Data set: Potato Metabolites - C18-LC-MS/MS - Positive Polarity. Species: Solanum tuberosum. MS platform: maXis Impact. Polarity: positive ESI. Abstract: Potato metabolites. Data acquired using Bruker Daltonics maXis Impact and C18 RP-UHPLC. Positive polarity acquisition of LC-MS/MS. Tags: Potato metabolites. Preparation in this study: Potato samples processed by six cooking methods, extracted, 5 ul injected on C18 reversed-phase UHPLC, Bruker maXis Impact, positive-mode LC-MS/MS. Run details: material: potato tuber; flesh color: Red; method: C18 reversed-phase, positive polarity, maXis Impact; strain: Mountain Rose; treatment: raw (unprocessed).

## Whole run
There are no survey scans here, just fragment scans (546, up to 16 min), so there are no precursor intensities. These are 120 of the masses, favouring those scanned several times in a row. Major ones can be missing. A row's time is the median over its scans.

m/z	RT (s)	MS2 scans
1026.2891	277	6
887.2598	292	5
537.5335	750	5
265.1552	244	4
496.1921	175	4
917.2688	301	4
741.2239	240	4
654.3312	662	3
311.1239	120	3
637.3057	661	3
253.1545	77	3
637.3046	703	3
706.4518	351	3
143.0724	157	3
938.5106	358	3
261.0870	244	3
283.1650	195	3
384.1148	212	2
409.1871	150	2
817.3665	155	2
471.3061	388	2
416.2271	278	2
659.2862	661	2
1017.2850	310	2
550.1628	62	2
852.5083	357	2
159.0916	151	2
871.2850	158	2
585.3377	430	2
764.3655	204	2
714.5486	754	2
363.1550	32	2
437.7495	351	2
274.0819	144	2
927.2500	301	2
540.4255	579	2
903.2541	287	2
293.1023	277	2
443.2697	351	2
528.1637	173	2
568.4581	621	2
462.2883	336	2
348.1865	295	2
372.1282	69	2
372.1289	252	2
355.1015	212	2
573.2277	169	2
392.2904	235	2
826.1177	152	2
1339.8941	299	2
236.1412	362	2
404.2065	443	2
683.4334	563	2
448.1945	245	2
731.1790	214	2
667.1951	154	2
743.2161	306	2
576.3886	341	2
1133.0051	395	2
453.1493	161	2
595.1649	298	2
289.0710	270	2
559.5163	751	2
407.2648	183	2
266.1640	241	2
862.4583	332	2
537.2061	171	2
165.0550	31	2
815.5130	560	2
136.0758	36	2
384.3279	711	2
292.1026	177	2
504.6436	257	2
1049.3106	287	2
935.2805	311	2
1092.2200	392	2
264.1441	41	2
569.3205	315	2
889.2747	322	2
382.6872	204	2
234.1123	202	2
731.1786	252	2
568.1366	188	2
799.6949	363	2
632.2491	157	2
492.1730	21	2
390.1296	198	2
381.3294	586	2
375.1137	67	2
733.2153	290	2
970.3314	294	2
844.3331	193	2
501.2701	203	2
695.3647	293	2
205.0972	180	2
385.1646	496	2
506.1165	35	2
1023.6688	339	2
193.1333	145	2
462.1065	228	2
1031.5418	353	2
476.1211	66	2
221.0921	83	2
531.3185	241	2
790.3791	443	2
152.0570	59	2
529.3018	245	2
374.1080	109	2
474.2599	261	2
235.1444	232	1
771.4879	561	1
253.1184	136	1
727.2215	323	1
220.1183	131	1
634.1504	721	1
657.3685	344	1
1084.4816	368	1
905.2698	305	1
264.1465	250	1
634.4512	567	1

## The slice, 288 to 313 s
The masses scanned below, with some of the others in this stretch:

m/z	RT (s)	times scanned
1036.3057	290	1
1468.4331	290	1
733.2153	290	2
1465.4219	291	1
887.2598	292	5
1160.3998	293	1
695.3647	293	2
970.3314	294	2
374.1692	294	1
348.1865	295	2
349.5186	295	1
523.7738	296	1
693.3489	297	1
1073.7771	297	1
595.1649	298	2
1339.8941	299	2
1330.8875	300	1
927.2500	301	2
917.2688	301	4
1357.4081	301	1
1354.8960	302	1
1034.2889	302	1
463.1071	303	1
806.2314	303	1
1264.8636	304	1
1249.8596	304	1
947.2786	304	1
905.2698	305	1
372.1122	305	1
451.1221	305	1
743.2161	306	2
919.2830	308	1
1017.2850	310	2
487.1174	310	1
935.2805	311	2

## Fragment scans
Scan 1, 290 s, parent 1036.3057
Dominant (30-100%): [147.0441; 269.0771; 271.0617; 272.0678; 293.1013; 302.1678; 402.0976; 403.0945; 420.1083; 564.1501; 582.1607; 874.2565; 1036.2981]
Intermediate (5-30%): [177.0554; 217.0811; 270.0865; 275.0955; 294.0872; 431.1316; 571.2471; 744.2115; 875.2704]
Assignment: Losses from the precursor: C6H10O5 to 874.2565.

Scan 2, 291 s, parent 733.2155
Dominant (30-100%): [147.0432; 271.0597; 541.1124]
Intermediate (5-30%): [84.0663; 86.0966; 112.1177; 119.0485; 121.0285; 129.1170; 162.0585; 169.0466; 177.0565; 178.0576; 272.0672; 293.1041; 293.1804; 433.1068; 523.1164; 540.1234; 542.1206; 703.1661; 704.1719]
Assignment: Small ions: 86.0966 C5H12N+.

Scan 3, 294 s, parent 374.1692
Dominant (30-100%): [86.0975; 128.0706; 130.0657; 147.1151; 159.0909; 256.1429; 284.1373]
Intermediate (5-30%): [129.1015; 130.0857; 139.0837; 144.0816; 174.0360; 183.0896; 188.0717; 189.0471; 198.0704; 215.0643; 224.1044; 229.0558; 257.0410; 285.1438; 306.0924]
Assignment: Small ions: 159.0909 C10H11N2+, 144.0816 C10H10N+, 130.0657 C9H8N+. Often a marker: 159.0909 (tryptophan immonium), 130.0657 (indole methylene); isomers are possible.

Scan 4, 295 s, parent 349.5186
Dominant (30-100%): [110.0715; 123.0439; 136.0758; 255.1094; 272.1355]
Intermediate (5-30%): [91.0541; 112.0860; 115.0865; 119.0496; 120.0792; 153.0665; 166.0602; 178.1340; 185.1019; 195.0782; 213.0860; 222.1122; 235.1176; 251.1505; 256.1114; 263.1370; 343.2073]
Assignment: Small ions: 115.0865 C5H11N2O+, 91.0541 C7H7+. Often a marker: 91.0541 (benzyl or tropylium); isomers are possible.

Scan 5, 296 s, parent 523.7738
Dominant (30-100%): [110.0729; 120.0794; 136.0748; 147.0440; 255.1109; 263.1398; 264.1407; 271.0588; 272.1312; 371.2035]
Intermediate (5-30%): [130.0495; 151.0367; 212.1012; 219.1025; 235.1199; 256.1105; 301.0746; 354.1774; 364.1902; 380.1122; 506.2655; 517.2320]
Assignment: Small ions: 130.0495 C5H8NO3+.

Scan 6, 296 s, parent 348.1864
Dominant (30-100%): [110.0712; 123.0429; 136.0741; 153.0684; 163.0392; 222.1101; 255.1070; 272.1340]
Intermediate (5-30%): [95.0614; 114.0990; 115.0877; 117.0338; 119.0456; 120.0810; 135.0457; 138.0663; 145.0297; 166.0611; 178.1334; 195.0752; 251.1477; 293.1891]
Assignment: Small ions: 120.0810 C8H10N+.

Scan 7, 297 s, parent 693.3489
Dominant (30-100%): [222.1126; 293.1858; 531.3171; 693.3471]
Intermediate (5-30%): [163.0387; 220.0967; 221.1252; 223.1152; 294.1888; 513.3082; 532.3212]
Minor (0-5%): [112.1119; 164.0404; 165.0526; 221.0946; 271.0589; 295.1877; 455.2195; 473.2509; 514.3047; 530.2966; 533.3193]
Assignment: [M+H]+ of C37H48N4O9, probably O=C(C=Cc1ccc(O)c(O)c1)NCCCN(CCCCNCCCNC(=O)CCc1ccc(O)c(O)c1)C(=O)CCc1ccc(O)c(O)c1. (p = 0.73). Class: Phenols.
Chance of each structure for C37H48N4O9 [M+H]+:
- O=C(C=Cc1ccc(O)c(O)c1)NCCCN(CCCCNCCCNC(=O)CCc1ccc(O)c(O)c1)C(=O)CCc1ccc(O)c(O)c1 (73%)
- something else (27%)
Peak assignments:
- 163.0387 = C9H7O3+ caffeoyl acylium
- 220.0967 = C12H14NO3+
- 221.1252 = C7H17N4O4+
- 222.1126 = C12H16NO3+
- 293.1858 = C16H25N2O3+
- 531.3171 = C28H43N4O6+ (loss of C9H6O3)
- 693.3471 = precursor

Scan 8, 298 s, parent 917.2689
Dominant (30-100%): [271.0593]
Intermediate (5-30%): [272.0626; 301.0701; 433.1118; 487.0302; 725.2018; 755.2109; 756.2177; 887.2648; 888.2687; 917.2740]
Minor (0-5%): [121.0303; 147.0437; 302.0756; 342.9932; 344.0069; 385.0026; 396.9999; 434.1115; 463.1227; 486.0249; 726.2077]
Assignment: Ion C43H49O22+, likely [M]+ of C43H49O22; structure open. (p = 0.82). Class: Flavonoids.
Chance of each structure for C43H49O22 [M]+:
- Pelargonidin 3-(4'''-feruloylrutinoside)-5-glucoside, COc1cc(C=CC(=O)OC2C(C)OC(OCC3OC(Oc4cc5c(OC6OC(CO)C(O)C(O)C6O)cc(O)cc5[o+]c4-c4ccc(O)cc4)C(O)C(O)C3O)C(O)C2O)ccc1O (27%)
- something else (73%)
Peak assignments:
- 147.0437 = C9H7O2+
- 271.0593 = C15H11O5+
- 301.0701 = C16H13O6+
- 433.1118 = C21H21O10+
- 887.2648 = C42H47O21+ (loss of CH2O)
- 917.2740 = precursor

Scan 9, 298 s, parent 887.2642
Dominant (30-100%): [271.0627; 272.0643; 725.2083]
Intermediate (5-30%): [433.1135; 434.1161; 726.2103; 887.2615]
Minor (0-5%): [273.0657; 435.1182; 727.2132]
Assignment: Composition C42H47O21+; not identified further. A better scan would help confirm this.

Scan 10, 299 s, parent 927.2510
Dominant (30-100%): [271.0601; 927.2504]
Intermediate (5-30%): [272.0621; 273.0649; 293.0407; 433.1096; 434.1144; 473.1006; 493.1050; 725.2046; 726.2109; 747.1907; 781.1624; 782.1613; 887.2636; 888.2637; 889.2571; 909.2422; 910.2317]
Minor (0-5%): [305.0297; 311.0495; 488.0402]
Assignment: Tentative composition C42H48NaO22+. This ion alone may not settle the call. (p = 0.78).
Peak assignments:
- 271.0601 = C15H11O5+
- 293.0407 = C15H10NaO5+
- 305.0297 = C14H9O8+
- 747.1907 = C36H36NaO16+ (loss of C6H12O6)
- 781.1624 = C35H34NaO19+ (loss of C7H14O3)
- 887.2636 = C42H47O21+ (loss of HNaO)
- 909.2422 = C42H46NaO21+ (loss of H2O)
- 927.2504 = precursor

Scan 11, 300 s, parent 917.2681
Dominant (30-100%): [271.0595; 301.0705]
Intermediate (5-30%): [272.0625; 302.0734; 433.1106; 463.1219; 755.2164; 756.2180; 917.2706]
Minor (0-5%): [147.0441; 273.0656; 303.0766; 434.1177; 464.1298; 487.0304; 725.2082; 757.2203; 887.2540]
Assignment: Ion C43H49O22+, likely [M]+ of C43H49O22; structure open. (p = 0.86). Class: Flavonoids.
Chance of each structure for C43H49O22 [M]+:
- Pelargonidin 3-(4'''-feruloylrutinoside)-5-glucoside, COc1cc(C=CC(=O)OC2C(C)OC(OCC3OC(Oc4cc5c(OC6OC(CO)C(O)C(O)C6O)cc(O)cc5[o+]c4-c4ccc(O)cc4)C(O)C(O)C3O)C(O)C2O)ccc1O (27%)
- something else (73%)
Peak assignments:
- 271.0595 = C15H11O5+
- 301.0705 = C16H13O6+
- 433.1106 = C21H21O10+
- 463.1219 = C22H23O11+
- 755.2164 = C37H39O17+ (loss of C6H10O5)
- 917.2706 = precursor

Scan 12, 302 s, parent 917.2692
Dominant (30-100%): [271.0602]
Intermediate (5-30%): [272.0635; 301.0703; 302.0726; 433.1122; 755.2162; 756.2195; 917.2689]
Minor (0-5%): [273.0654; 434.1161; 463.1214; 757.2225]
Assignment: Ion C43H49O22+, likely [M]+ of C43H49O22; structure open. (p = 0.86). Class: Flavonoids.
Chance of each structure for C43H49O22 [M]+:
- Pelargonidin 3-(4'''-feruloylrutinoside)-5-glucoside, COc1cc(C=CC(=O)OC2C(C)OC(OCC3OC(Oc4cc5c(OC6OC(CO)C(O)C(O)C6O)cc(O)cc5[o+]c4-c4ccc(O)cc4)C(O)C(O)C3O)C(O)C2O)ccc1O (27%)
- something else (73%)
Peak assignments:
- 271.0602 = C15H11O5+
- 301.0703 = C16H13O6+
- 433.1122 = C21H21O10+
- 755.2162 = C37H39O17+ (loss of C6H10O5)
- 917.2689 = precursor

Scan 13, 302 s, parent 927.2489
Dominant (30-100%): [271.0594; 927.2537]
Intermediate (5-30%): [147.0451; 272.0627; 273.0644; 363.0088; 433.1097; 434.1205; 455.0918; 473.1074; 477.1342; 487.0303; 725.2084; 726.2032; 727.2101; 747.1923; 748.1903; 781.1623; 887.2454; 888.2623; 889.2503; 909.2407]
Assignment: Tentative composition C42H48NaO22+. This ion alone may not settle the call. (p = 0.64).
Peak assignments:
- 271.0594 = C15H11O5+
- 433.1097 = C19H22NaO10+
- 727.2101 = C32H39O19+
- 747.1923 = C36H36NaO16+ (loss of C6H12O6)
- 781.1623 = C35H34NaO19+ (loss of C7H14O3)
- 909.2407 = C42H46NaO21+ (loss of H2O)
- 927.2537 = precursor

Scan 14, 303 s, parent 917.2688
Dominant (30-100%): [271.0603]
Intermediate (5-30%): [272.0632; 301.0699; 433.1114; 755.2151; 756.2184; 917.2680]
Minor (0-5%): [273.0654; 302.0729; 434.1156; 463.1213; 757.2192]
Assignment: Ion C43H49O22+, likely [M]+ of C43H49O22; structure open. (p = 0.86). Class: Flavonoids.
Chance of each structure for C43H49O22 [M]+:
- Pelargonidin 3-(4'''-feruloylrutinoside)-5-glucoside, COc1cc(C=CC(=O)OC2C(C)OC(OCC3OC(Oc4cc5c(OC6OC(CO)C(O)C(O)C6O)cc(O)cc5[o+]c4-c4ccc(O)cc4)C(O)C(O)C3O)C(O)C2O)ccc1O (27%)
- something else (73%)
Peak assignments:
- 271.0603 = C15H11O5+
- 301.0699 = C16H13O6+
- 433.1114 = C21H21O10+
- 755.2151 = C37H39O17+ (loss of C6H10O5)
- 917.2680 = precursor

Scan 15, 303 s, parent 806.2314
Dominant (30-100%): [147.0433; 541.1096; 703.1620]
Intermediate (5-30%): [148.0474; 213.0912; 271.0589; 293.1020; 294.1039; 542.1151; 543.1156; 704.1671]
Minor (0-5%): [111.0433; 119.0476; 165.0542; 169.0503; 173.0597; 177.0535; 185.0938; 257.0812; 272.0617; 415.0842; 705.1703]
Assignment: Tentative composition C33H44NO22+. A better scan would help confirm this. (p = 0.70).
Peak assignments:
- 147.0433 = C9H7O2+
- 165.0542 = C9H9O3+
- 213.0912 = C14H13O2+
- 271.0589 = C15H11O5+
- 293.1020 = C15H17O6+
- 703.1620 = C28H33NO20+•

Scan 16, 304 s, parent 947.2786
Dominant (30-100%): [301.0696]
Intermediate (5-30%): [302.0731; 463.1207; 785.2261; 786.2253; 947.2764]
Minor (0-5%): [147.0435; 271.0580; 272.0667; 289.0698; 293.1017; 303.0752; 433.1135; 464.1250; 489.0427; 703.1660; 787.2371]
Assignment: Tentatively COc1cc(C=CC(=O)OC2C(C)OC(OCC3OC(Oc4cc5c(OC6OC(CO)C(O)C(O)C6O)cc(O)cc5[o+]c4-c4ccc(O)c(OC)c4)C(O)C(O)C3O)C(O)C2O)ccc1O or a related isomer (C44H51O23, [M]+). (p = 0.53). Class: Flavonoids.
Chance of each structure for C44H51O23 [M]+:
- COc1cc(C=CC(=O)OC2C(C)OC(OCC3OC(Oc4cc5c(OC6OC(CO)C(O)C(O)C6O)cc(O)cc5[o+]c4-c4ccc(O)c(OC)c4)C(O)C(O)C3O)C(O)C2O)ccc1O (16%)
- something else (84%)
Peak assignments:
- 301.0696 = C16H13O6+
- 463.1207 = C22H23O11+
- 785.2261 = C38H41O18+ (loss of C6H10O5)
- 947.2764 = precursor

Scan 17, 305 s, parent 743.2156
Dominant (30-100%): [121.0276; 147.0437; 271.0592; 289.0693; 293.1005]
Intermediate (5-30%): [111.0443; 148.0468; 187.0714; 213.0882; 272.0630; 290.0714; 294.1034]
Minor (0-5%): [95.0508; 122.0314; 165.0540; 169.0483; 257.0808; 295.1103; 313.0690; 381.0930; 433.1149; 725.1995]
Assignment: Ion C36H39O17+, likely [M+H]+ of C36H38O17; structure open. (p = 0.86).
Peak assignments:
- 111.0443 = C6H7O2+
- 121.0276 = C7H5O2+
- 147.0437 = C9H7O2+
- 271.0592 = C15H11O5+
- 289.0693 = C15H13O6+
- 293.1005 = C15H17O6+
- 313.0690 = C17H13O6+
- 433.1149 = C21H21O10+

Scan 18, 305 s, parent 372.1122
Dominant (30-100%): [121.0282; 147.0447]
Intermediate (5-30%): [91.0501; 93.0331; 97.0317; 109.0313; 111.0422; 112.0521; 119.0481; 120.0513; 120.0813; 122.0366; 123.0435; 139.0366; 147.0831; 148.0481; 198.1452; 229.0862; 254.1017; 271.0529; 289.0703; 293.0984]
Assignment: Small ions: 120.0813 C8H10N+.

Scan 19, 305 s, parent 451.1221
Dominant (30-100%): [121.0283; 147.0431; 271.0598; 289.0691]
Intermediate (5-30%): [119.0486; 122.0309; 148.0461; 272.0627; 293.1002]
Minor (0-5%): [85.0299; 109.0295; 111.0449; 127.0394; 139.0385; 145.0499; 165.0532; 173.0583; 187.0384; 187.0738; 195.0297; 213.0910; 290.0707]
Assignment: Ion C21H23O11+, likely [M+H]+ of C21H22O11; structure open. (p = 0.77).
Peak assignments:
- 119.0486 = C8H7O+
- 121.0283 = C7H5O2+
- 127.0394 = C6H7O3+
- 139.0385 = C7H7O3+
- 147.0431 = C9H7O2+
- 187.0384 = C11H7O3+
- 195.0297 = C9H7O5+
- 271.0598 = C15H11O5+ (loss of C6H12O6)
- 289.0691 = C15H13O6+ (loss of C6H10O5)
- 293.1002 = C15H17O6+ (loss of C6H6O5)

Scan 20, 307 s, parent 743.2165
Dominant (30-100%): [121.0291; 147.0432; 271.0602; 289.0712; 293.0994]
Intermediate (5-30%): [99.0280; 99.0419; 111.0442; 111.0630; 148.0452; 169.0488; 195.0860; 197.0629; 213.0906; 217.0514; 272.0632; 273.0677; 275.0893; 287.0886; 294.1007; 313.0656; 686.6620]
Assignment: Ion C36H39O17+, likely [M+H]+ of C36H38O17; structure open. (p = 0.83).
Peak assignments:
- 111.0442 = C6H7O2+
- 121.0291 = C7H5O2+
- 147.0432 = C9H7O2+
- 169.0488 = C8H9O4+
- 195.0860 = C7H15O6+
- 213.0906 = C14H13O2+
- 271.0602 = C15H11O5+
- 289.0712 = C15H13O6+

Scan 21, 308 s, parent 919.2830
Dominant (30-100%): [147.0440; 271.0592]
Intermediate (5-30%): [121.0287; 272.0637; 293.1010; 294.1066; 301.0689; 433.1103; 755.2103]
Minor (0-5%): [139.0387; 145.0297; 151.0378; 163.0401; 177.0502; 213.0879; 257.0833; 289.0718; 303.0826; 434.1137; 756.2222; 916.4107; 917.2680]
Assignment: Ion C43H51O22+, likely [M+H]+ of C43H50O22; structure open. (p = 0.81).
Peak assignments:
- 121.0287 = C7H5O2+
- 139.0387 = C7H7O3+
- 147.0440 = C9H7O2+
- 271.0592 = C15H11O5+
- 293.1010 = C15H17O6+
- 301.0689 = C16H13O6+
- 433.1103 = C21H21O10+

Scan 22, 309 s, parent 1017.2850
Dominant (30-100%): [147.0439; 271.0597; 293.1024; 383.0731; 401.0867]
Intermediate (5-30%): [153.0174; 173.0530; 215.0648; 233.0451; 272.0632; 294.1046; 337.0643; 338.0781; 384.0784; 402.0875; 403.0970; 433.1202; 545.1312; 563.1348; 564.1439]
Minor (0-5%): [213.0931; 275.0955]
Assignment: Tentative composition C47H53O25+. (p = 0.66).
Peak assignments:
- 147.0439 = C9H7O2+
- 153.0174 = C7H5O4+
- 233.0451 = C12H9O5+
- 271.0597 = C15H11O5+
- 293.1024 = C15H17O6+
- 401.0867 = C20H17O9+
- 403.0970 = C27H15O4+
- 563.1348 = C33H23O9+

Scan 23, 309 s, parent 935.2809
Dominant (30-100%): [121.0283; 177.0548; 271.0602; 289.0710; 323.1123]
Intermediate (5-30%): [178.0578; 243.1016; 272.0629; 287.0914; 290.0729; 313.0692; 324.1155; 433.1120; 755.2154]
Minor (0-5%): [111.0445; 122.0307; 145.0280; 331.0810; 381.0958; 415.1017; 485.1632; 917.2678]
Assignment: Ion C43H51O23+, likely [M+H]+ of C43H50O23; structure open. (p = 0.90).
Chance of each structure for C43H50O23 [M+H]+:
- COc1cc(C=CC(=O)OC2C(C)OC(OCC3OC(OC4=C(c5ccc(O)c(O)c5)OC5=CC(O)C=C(OC6OC(CO)C(O)C(O)C6O)C5=C4)C(O)C(O)C3O)C(O)C2O)ccc1O (in silico) (16%)
- something else (84%)
Peak assignments:
- 121.0283 = C7H5O2+
- 145.0280 = C9H5O2+
- 177.0548 = C10H9O3+
- 243.1016 = C15H15O3+
- 271.0602 = C15H11O5+
- 287.0914 = C16H15O5+
- 289.0710 = C15H13O6+
- 313.0692 = C17H13O6+
- 323.1123 = C16H19O7+
- 331.0810 = C17H15O7+
- 415.1017 = C21H19O9+
- 433.1120 = C21H21O10+
- 485.1632 = C22H29O12+
- 755.2154 = C37H39O17+ (loss of C6H12O6)
- 917.2678 = C43H49O22+ (loss of H2O)

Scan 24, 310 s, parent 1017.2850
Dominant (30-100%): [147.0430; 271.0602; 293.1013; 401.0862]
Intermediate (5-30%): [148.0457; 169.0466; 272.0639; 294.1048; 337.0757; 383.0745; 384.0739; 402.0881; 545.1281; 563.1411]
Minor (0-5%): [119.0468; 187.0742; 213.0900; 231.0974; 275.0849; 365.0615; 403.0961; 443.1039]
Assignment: Tentative composition C47H53O25+. (p = 0.66).
Peak assignments:
- 271.0602 = C15H11O5+
- 293.1013 = C15H17O6+
- 337.0757 = C12H17O11+
- 383.0745 = C20H15O8+
- 401.0862 = C20H17O9+
- 563.1411 = C26H27O14+

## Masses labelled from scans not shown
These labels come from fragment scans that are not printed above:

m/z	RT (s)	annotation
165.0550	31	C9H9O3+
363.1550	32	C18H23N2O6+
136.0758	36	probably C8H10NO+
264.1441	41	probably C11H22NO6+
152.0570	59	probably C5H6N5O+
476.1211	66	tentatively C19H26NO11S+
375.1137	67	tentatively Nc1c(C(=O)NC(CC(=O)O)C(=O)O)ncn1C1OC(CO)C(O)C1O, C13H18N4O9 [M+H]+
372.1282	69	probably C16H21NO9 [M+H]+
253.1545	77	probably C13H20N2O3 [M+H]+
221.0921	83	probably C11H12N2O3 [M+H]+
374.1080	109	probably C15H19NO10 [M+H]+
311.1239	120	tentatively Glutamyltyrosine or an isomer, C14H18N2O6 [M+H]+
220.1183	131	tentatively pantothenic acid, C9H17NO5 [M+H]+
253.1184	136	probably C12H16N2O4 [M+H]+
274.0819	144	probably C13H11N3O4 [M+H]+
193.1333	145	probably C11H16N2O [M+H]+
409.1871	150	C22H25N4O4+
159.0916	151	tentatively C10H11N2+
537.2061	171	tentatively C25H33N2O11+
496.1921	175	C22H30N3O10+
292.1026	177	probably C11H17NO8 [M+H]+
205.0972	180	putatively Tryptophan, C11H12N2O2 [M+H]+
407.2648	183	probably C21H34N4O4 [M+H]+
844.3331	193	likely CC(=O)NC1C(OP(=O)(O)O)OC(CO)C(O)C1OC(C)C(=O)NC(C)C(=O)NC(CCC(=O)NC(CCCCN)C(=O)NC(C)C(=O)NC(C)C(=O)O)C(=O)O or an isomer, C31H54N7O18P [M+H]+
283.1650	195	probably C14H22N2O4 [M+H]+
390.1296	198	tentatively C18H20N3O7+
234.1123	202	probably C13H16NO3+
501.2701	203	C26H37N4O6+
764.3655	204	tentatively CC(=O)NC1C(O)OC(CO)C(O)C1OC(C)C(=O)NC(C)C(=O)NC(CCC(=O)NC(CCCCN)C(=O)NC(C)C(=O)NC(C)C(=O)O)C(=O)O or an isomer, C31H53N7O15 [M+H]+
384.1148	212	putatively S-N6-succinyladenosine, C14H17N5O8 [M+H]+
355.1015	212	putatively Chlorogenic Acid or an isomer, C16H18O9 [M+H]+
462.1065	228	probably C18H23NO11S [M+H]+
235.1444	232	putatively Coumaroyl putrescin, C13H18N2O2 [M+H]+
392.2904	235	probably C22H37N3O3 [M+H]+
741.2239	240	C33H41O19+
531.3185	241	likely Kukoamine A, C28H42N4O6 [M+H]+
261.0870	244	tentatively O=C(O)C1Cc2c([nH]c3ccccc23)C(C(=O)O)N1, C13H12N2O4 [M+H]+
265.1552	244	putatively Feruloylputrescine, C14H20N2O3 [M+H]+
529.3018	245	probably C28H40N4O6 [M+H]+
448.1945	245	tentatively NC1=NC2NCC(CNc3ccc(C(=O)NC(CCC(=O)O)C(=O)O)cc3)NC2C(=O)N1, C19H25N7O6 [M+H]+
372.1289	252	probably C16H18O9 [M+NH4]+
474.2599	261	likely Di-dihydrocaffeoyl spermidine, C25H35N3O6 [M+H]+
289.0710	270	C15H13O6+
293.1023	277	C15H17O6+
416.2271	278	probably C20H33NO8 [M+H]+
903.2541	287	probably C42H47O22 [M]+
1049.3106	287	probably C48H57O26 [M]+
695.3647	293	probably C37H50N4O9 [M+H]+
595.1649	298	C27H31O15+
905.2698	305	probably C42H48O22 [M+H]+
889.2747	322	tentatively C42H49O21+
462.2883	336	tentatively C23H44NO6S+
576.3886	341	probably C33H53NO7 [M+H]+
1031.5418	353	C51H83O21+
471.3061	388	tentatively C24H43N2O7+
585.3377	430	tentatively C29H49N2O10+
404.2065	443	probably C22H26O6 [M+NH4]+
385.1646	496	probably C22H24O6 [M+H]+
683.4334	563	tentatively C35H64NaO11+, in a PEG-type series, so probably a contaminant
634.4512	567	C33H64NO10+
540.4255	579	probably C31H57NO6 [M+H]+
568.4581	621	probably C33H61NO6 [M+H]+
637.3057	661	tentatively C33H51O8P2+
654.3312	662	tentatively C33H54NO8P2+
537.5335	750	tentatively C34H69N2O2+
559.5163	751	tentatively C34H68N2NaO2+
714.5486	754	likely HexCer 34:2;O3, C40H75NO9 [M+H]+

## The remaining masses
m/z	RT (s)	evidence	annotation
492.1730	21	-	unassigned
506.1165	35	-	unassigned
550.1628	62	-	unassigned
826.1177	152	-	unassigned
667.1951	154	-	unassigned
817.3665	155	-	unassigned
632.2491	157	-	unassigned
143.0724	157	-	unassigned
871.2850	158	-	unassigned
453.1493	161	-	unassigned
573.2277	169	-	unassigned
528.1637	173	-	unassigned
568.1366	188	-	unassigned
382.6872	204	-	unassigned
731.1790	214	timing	probably [2M+Na]+ of the molecule that gives 355.1015 (putatively Chlorogenic Acid or an isomer)
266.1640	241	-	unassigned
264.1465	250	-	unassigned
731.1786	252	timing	probably [2M+Na]+ of the molecule that gives 372.1289 (C16H18O9)
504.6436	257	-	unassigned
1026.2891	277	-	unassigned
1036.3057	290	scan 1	unassigned
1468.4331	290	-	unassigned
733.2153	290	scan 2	unassigned
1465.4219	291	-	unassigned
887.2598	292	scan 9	probably C42H47O21+
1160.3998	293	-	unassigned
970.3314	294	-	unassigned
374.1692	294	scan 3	unassigned
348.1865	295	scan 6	unassigned
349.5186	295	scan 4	unassigned
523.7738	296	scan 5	unassigned
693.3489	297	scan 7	likely O=C(C=Cc1ccc(O)c(O)c1)NCCCN(CCCCNCCCNC(=O)CCc1ccc(O)c(O)c1)C(=O)CCc1ccc(O)c(O)c1, C37H48N4O9 [M+H]+
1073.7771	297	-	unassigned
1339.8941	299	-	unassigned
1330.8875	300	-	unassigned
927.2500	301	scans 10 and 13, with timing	probably [M+Na]+ of the molecule that gives 905.2698 (C42H48O22)
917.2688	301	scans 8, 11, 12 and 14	probably C43H49O22 [M]+
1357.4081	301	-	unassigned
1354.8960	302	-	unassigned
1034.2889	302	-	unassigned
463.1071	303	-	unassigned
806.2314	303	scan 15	tentatively C33H44NO22+
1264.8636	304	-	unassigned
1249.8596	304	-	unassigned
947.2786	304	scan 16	tentatively COc1cc(C=CC(=O)OC2C(C)OC(OCC3OC(Oc4cc5c(OC6OC(CO)C(O)C(O)C6O)cc(O)cc5[o+]c4-c4ccc(O)c(OC)c4)C(O)C(O)C3O)C(O)C2O)ccc1O or an isomer, C44H51O23 [M]+
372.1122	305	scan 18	unassigned
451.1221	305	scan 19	probably C21H22O11 [M+H]+
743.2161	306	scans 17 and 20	probably C36H38O17 [M+H]+
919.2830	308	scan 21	probably C43H50O22 [M+H]+
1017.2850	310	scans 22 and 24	tentatively C47H53O25+
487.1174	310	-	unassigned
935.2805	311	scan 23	probably C43H50O23 [M+H]+
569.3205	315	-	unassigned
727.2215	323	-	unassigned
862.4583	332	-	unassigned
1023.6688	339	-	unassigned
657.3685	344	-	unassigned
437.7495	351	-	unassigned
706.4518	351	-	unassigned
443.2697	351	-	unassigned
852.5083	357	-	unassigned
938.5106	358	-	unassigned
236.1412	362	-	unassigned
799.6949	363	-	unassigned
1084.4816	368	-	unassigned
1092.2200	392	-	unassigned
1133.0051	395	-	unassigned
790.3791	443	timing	probably [2M+NH4]+ of the molecule that gives 404.2065 (C22H26O6)
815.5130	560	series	likely an ethoxylated polymer, one of a series with steps of C2H4O
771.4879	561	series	likely an ethoxylated polymer, one of a series with steps of C2H4O
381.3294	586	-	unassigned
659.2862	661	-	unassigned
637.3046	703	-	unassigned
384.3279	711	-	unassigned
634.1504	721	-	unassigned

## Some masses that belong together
- At 212 s, 2 masses probably come from one molecule, putatively Chlorogenic Acid or an isomer (C16H18O9): 355.1015 [M+H]+ and 731.1790 [2M+Na]+.
- At 252 s, 2 masses probably come from one molecule, C16H18O9: 372.1289 [M+NH4]+ and 731.1786 [2M+Na]+.
- At 305 s, 2 masses probably come from one molecule, C42H48O22: 905.2698 [M+H]+ and 927.2500 [M+Na]+.
- At 443 s, 2 masses probably come from one molecule, C22H26O6: 404.2065 [M+NH4]+ and 790.3791 [2M+NH4]+.